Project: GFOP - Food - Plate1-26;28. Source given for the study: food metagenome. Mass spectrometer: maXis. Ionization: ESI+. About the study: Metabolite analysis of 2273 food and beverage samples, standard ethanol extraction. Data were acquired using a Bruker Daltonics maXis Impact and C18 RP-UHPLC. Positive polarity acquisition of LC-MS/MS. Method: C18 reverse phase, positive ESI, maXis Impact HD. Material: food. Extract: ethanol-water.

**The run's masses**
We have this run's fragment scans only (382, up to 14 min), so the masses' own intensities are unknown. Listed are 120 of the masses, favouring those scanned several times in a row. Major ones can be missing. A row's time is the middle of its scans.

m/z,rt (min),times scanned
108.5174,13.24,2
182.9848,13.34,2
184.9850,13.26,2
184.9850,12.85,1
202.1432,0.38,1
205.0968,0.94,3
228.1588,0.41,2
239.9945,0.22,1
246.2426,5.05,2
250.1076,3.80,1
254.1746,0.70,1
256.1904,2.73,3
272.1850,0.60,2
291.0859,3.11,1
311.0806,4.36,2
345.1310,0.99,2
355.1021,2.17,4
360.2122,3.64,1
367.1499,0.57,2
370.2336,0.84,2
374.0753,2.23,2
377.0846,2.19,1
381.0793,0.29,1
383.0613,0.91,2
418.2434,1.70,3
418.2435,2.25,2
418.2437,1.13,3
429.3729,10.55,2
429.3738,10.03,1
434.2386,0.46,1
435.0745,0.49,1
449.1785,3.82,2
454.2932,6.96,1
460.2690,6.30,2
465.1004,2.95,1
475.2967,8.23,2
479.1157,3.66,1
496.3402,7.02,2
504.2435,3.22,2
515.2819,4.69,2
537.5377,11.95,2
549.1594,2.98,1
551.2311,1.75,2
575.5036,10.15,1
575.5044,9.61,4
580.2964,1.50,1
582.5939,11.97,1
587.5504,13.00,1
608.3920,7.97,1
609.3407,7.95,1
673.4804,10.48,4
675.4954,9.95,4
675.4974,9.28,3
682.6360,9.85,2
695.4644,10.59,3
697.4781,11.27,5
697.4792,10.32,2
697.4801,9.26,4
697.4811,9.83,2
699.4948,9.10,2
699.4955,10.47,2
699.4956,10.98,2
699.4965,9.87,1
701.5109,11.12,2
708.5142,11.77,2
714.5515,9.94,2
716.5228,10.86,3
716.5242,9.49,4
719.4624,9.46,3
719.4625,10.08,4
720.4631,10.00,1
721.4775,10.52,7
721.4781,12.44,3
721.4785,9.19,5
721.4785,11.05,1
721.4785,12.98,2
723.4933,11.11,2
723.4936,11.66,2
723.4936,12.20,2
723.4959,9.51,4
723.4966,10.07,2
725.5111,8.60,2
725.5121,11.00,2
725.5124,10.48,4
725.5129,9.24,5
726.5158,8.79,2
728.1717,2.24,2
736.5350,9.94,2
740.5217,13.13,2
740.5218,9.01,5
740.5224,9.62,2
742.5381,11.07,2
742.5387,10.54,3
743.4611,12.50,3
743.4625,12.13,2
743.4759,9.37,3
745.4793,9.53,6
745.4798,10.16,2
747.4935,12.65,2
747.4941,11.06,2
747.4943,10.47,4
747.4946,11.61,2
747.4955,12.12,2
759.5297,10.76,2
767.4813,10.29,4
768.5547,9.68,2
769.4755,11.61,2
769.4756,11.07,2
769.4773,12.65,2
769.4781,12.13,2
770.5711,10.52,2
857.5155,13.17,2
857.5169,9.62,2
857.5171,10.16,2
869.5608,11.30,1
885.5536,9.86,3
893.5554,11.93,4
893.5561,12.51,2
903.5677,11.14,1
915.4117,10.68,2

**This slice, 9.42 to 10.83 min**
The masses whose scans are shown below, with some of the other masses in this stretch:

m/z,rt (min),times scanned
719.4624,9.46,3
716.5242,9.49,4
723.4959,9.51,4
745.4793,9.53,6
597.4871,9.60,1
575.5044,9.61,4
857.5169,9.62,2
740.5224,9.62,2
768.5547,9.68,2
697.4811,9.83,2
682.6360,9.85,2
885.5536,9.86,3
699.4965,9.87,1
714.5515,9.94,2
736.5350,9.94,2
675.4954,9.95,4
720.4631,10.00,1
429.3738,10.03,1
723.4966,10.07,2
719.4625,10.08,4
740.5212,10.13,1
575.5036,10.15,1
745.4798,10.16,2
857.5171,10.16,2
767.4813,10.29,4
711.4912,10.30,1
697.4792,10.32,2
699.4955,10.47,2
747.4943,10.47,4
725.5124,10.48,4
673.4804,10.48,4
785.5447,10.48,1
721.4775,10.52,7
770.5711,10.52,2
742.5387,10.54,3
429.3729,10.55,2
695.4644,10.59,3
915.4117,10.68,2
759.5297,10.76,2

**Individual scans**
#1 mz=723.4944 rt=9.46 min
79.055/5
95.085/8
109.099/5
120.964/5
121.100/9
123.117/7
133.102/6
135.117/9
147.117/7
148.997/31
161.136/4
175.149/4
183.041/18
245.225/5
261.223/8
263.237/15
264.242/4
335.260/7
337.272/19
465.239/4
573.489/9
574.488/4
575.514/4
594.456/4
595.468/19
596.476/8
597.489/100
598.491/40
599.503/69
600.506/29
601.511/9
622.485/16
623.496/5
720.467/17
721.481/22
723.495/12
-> Ion formula C39H73NaO8P+; adduct and structure open. Likely class: Glycerophospholipids. This ion alone may not settle the call.
Assigned peaks: m/z 723.495 C39H73NaO8P+ (precursor) | m/z 599.503 C37H68NaO4+ | m/z 573.489 C37H65O4+ | m/z 465.239 C23H39NaO6P+ | m/z 263.237 C18H31O+ | m/z 148.997 C2H7NaO4P+ | m/z 147.117 C11H15+ | m/z 135.117 C10H15+ | m/z 133.102 C10H13+ | m/z 123.117 C9H15+ | m/z 95.085 C7H11+

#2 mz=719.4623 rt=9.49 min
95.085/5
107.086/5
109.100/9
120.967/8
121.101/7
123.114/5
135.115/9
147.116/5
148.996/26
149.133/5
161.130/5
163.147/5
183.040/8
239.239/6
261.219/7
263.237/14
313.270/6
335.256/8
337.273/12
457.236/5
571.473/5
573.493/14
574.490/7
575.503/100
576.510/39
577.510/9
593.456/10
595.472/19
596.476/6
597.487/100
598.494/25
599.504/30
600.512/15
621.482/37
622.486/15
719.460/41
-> Ion formula probably C39H69NaO8P+.
Assigned peaks: m/z 719.460 C39H69NaO8P+ (precursor) | m/z 621.482 C39H66NaO4+ | m/z 598.494 C37H67NaO4+• | m/z 597.487 C37H66NaO4+ | m/z 595.472 C37H64NaO4+ | m/z 571.473 C37H63O4+ | m/z 457.236 C23H38O7P+ | m/z 263.237 C18H31O+ | m/z 163.147 C12H19+ | m/z 149.133 C11H17+ | m/z 148.996 C2H7NaO4P+ | m/z 147.116 C11H15+ | m/z 121.101 C9H13+ | m/z 109.100 C8H13+ | m/z 107.086 C8H11+ | m/z 95.085 C7H11+

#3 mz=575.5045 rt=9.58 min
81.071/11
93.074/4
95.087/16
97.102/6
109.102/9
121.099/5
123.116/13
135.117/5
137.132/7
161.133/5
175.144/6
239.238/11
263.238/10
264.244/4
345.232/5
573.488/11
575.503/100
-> Ion formula probably C37H67O4+.

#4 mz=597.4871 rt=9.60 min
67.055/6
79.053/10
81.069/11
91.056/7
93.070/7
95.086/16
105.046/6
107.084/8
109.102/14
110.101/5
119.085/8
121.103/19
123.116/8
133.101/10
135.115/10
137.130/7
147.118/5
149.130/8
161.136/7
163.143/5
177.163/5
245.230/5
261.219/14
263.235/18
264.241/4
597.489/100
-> Fragments with one fitting formula: 133.101 C10H13+, 123.116 C9H15+, 119.085 C9H11+, 95.086 C7H11+, 93.070 C7H9+, 81.069 C6H9+, 67.055 C5H7+.

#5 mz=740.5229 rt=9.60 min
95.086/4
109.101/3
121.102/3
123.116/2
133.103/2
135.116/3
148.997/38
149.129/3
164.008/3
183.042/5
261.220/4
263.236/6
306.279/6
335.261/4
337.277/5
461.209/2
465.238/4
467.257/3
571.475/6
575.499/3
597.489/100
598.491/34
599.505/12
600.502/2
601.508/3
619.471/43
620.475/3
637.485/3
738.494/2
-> Ion formula probably C41H75NO8P+. Likely class: Glycerophospholipids.
Assigned peaks: m/z 599.505 C39H67O4+ | m/z 597.489 C39H65O4+ | m/z 306.279 C20H36NO+ | m/z 263.236 C18H31O+ | m/z 183.042 C5H12O5P+
Structure candidates for C41H71O8P [M+NH4]+, most likely first: CCC=CCC=CCC=CCCCCCCCC(=O)OC(COC(=O)CCCCCCCC=CCC=CCCCCC)COP(=O)(O)OCC 0.22 | something else 0.78

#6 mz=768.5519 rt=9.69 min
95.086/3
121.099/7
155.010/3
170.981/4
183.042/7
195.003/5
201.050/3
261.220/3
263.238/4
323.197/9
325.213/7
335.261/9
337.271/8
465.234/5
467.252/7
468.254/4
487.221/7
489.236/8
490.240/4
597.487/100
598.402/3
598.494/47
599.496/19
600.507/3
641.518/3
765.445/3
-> Ion formula probably C43H79NO8P+.
Assigned peaks: m/z 467.252 C25H40O6P+ | m/z 337.271 C21H37O3+ | m/z 323.197 C15H32O5P+

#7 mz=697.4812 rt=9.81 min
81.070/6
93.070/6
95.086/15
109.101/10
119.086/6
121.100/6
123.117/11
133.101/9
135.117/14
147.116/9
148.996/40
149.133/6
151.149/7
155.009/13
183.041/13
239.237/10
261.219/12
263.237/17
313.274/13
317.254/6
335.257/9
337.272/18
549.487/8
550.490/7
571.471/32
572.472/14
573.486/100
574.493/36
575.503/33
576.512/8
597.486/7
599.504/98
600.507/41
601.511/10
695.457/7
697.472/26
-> Ion C39H70O8P+, likely [M+H]+ of C39H69O8P; structure open. Likely class: Glycerophospholipids.
Assigned peaks: m/z 697.472 C39H70O8P+ (precursor) | m/z 599.504 C39H67O4+ | m/z 597.486 C39H65O4+ | m/z 575.503 C37H67O4+ | m/z 573.486 C37H65O4+ | m/z 571.471 C37H63O4+ | m/z 549.487 C35H65O4+ | m/z 337.272 C21H37O3+ | m/z 335.257 C21H35O3+ | m/z 313.274 C19H37O3+ | m/z 263.237 C18H31O+ | m/z 261.219 C18H29O+ | m/z 239.237 C16H31O+ | m/z 183.041 C5H12O5P+ | m/z 147.116 C11H15+ | m/z 135.117 C10H15+ | m/z 133.101 C10H13+ | m/z 123.117 C9H15+ | m/z 121.100 C9H13+ | m/z 119.086 C9H11+ | m/z 109.101 C8H13+ | m/z 95.086 C7H11+ | m/z 93.070 C7H9+ | m/z 81.070 C6H9+

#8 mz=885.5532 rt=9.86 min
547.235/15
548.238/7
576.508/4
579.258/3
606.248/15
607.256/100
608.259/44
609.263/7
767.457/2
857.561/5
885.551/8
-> Ion C55H73N4O6+, likely [M+H]+ of C55H72N4O6; structure open. Likely class: Tetrapyrroles and derivatives.
Assigned peaks: m/z 885.551 C55H73N4O6+ (precursor) | m/z 857.561 C54H73N4O5+ | m/z 607.256 C35H35N4O6+ | m/z 606.248 C35H34N4O6+• | m/z 548.238 C35H34NO5+ | m/z 547.235 C33H31N4O4+

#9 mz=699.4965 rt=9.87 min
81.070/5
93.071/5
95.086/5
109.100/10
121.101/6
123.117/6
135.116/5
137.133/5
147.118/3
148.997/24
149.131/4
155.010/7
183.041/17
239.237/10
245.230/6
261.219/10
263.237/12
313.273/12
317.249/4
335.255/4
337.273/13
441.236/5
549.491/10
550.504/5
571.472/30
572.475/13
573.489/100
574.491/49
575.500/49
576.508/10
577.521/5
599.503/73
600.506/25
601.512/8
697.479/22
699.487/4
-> Fragments with one fitting formula: 137.133 C10H17+, 123.117 C9H15+, 121.101 C9H13+, 95.086 C7H11+.

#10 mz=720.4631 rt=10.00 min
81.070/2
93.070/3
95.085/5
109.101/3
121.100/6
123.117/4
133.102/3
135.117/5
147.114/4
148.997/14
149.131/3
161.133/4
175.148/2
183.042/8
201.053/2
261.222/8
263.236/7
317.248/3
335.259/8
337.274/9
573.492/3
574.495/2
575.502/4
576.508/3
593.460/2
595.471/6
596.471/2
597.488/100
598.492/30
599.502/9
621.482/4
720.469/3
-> Ion formula probably C41H68O8P+. What was isolated is the M+1 isotope of that ion.

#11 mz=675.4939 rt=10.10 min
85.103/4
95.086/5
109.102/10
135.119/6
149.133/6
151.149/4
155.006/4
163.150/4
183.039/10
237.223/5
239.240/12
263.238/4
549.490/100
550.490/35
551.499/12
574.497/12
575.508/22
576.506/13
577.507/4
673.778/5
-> [M+H]+ of C37H71O8P; a weak lead is CCCCCCCCCC=CCCCCCCCC(=O)OC(COC(=O)CCCCCCCCCCCC)COP(=O)(O)OCC or something close to it. Likely class: Glycerophospholipids.
Assigned peaks: m/z 576.506 C37H68O4+• | m/z 574.497 C37H66O4+• | m/z 551.499 C35H67O4+ | m/z 549.490 C35H65O4+ | m/z 151.149 C11H19+ | m/z 149.133 C11H17+ | m/z 109.102 C8H13+ | m/z 95.086 C7H11+

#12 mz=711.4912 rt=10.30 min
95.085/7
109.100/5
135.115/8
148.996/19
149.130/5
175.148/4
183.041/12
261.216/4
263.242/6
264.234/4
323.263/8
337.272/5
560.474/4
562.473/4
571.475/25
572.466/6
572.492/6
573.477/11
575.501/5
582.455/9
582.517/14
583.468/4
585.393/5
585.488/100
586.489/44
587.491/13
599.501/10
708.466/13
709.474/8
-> [M+H]+ of C40H71O8P; a weak lead is CCC=CCC=CCC=CCCCCCCCCCC(=O)OC(COC(=O)CCCCCCCC=CCCCCC)COP(=O)(O)OCC or something close to it. Likely class: Glycerophospholipids.
Assigned peaks: m/z 599.501 C39H67O4+ | m/z 585.488 C38H65O4+ | m/z 585.393 C32H58O7P+ | m/z 575.501 C37H67O4+ | m/z 571.475 C37H63O4+ | m/z 337.272 C21H37O3+ | m/z 183.041 C5H12O5P+ | m/z 175.148 C13H19+ | m/z 135.115 C10H15+ | m/z 109.100 C8H13+ | m/z 95.085 C7H11+

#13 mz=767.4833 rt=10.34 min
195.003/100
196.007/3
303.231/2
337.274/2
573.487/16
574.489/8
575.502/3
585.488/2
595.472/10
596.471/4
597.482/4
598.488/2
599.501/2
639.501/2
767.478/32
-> Ion C40H73NaO10P+, likely [M+Na]+ of C40H73O10P; structure open. Likely class: Glycerophospholipids.
Assigned peaks: m/z 767.478 C40H73NaO10P+ (precursor) | m/z 195.003 C3H9NaO6P+

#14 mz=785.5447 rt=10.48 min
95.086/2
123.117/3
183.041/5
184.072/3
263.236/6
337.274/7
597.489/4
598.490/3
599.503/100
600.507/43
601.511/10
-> Ion formula probably C45H79NaO7P+. This ion alone may not settle the call.
Assigned peaks: m/z 597.489 C39H65O4+ | m/z 337.274 C21H37O3+ | m/z 263.236 C18H31O+

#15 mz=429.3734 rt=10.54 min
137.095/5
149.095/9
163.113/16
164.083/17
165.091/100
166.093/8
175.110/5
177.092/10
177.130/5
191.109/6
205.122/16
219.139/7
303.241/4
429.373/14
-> Ion C29H49O2+, likely [M+H]+ of C29H48O2; structure open. Likely class: Prenol lipids.
Assigned peaks: m/z 429.373 C29H49O2+ (precursor) | m/z 219.139 C14H19O2+ | m/z 205.122 C13H17O2+ | m/z 177.092 C11H13O2+ | m/z 165.091 C10H13O2+ | m/z 164.083 C10H12O2+• | m/z 149.095 C10H13O+ | m/z 137.095 C9H13O+

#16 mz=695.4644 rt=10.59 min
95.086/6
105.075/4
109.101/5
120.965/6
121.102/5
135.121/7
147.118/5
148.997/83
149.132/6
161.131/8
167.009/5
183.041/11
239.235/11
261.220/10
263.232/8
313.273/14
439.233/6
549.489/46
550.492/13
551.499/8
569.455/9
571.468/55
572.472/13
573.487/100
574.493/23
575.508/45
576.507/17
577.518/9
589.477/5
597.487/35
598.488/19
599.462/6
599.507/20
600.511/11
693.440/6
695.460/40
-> Losses from the precursor: H3PO4 to 597.487. Fragments with one fitting formula: 149.132 C11H17+, 95.086 C7H11+.

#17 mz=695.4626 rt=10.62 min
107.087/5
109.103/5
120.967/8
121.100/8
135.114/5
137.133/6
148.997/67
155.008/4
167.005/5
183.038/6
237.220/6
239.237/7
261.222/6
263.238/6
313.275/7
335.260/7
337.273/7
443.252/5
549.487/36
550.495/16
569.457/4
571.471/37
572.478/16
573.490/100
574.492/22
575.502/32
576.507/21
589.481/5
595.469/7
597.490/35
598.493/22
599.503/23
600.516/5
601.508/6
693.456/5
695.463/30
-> Ion formula C37H69NaO8P+; adduct and structure open. Likely class: Glycerophospholipids. This ion alone may not settle the call.
Assigned peaks: m/z 599.503 C37H68NaO4+ | m/z 598.493 C37H67NaO4+• | m/z 575.502 C35H68NaO4+ | m/z 571.471 C35H64NaO4+ | m/z 313.275 C19H37O3+ | m/z 263.238 C18H31O+ | m/z 261.222 C18H29O+ | m/z 239.237 C16H31O+ | m/z 148.997 C2H7NaO4P+ | m/z 137.133 C10H17+ | m/z 121.100 C9H13+

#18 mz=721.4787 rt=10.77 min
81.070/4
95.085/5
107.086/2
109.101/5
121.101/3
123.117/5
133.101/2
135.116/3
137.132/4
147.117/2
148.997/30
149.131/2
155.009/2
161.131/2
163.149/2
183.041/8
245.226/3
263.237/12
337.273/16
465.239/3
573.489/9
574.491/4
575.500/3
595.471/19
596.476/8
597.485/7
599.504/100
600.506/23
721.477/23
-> Ion formula probably C39H71NaO8P+.

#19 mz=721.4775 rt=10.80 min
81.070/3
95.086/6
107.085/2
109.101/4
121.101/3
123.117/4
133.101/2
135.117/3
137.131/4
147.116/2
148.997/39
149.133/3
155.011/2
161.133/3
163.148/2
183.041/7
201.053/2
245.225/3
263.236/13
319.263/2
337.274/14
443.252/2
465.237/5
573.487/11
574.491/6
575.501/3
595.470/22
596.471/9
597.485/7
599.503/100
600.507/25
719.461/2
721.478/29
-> Ion C39H71NaO8P+, likely [M+Na]+ of C39H71O8P; structure open. Likely class: Glycerophospholipids.
Assigned peaks: m/z 721.478 C39H71NaO8P+ (precursor) | m/z 599.503 C37H68NaO4+ | m/z 597.485 C37H66NaO4+ | m/z 465.237 C23H39NaO6P+ | m/z 337.274 C21H37O3+ | m/z 263.236 C18H31O+ | m/z 148.997 C2H7NaO4P+ | m/z 137.131 C10H17+ | m/z 123.117 C9H15+ | m/z 109.101 C8H13+ | m/z 95.086 C7H11+

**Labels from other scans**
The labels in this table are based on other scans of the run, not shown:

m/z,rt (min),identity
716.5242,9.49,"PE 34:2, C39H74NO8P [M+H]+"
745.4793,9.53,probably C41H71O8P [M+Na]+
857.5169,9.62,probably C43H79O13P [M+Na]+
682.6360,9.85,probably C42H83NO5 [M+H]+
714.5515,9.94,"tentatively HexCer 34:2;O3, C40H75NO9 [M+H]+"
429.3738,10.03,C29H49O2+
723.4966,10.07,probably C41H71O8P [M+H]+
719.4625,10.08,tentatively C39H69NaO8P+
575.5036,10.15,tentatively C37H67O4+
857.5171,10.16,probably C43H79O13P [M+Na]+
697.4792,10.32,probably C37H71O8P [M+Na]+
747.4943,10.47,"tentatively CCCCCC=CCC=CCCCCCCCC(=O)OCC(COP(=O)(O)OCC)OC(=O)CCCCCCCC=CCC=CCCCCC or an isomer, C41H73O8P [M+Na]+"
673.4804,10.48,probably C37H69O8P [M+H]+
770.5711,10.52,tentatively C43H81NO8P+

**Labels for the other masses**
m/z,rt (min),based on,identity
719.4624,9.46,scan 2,tentatively C39H69NaO8P+
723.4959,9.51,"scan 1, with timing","probably C39H73NaO8P+, though it may just be [M+H]+ of the molecule that gives 745.4793 (C41H71O8P)"
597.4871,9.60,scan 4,unknown
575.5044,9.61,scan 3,tentatively C37H67O4+
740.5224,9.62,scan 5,tentatively C41H75NO8P+
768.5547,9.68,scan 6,tentatively C43H79NO8P+
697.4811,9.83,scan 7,probably C39H69O8P [M+H]+
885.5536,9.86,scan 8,probably C55H72N4O6 [M+H]+
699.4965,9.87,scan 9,unknown
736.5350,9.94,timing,probably [M+Na]+ of the molecule that gives 714.5515 (tentatively HexCer 34:2;O3)
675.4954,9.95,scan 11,"tentatively CCCCCCCCCC=CCCCCCCCC(=O)OC(COC(=O)CCCCCCCCCCCC)COP(=O)(O)OCC or an isomer, C37H71O8P [M+H]+"
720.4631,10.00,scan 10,perhaps an isotope peak of C41H68O8P+
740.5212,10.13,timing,probably [M+NH4]+ of the molecule that gives 723.4966 (C41H71O8P)
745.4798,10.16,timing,probably [M+Na]+ of the molecule that gives 723.4966 (C41H71O8P)
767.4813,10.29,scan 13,probably C40H73O10P [M+Na]+
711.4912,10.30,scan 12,"tentatively CCC=CCC=CCC=CCCCCCCCCCC(=O)OC(COC(=O)CCCCCCCC=CCCCCC)COP(=O)(O)OCC or an isomer, C40H71O8P [M+H]+"
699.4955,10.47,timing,probably [M+H]+ of the molecule that gives 721.4775 (C39H71O8P)
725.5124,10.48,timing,probably [M+H]+ of the molecule that gives 747.4943 (C41H73O8P)
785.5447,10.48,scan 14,tentatively C45H79NaO7P+
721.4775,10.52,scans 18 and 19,probably C39H71O8P [M+Na]+
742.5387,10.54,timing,probably [M+NH4]+ of the molecule that gives 747.4943 (C41H73O8P)
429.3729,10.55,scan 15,probably C29H48O2 [M+H]+
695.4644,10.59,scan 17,probably C37H69NaO8P+
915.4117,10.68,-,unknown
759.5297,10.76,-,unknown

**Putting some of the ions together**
- At 9.94 min, 2 masses probably come from one molecule, tentatively HexCer 34:2;O3 (C40H75NO9): 714.5515 [M+H]+ and 736.5350 [M+Na]+.
- At 10.07 min, 3 masses probably come from one molecule, C41H71O8P: 723.4966 [M+H]+, 745.4798 [M+Na]+ and 740.5212 [M+NH4]+.
- At 10.47 min, 3 masses probably come from one molecule, tentatively CCCCCC=CCC=CCCCCCCCC(=O)OCC(COP(=O)(O)OCC)OC(=O)CCCCCCCC=CCC=CCCCCC or an isomer (C41H73O8P): 747.4943 [M+Na]+, 725.5124 [M+H]+ and 742.5387 [M+NH4]+.
- At 10.52 min, 2 masses probably come from one molecule, C39H71O8P: 721.4775 [M+Na]+ and 699.4955 [M+H]+.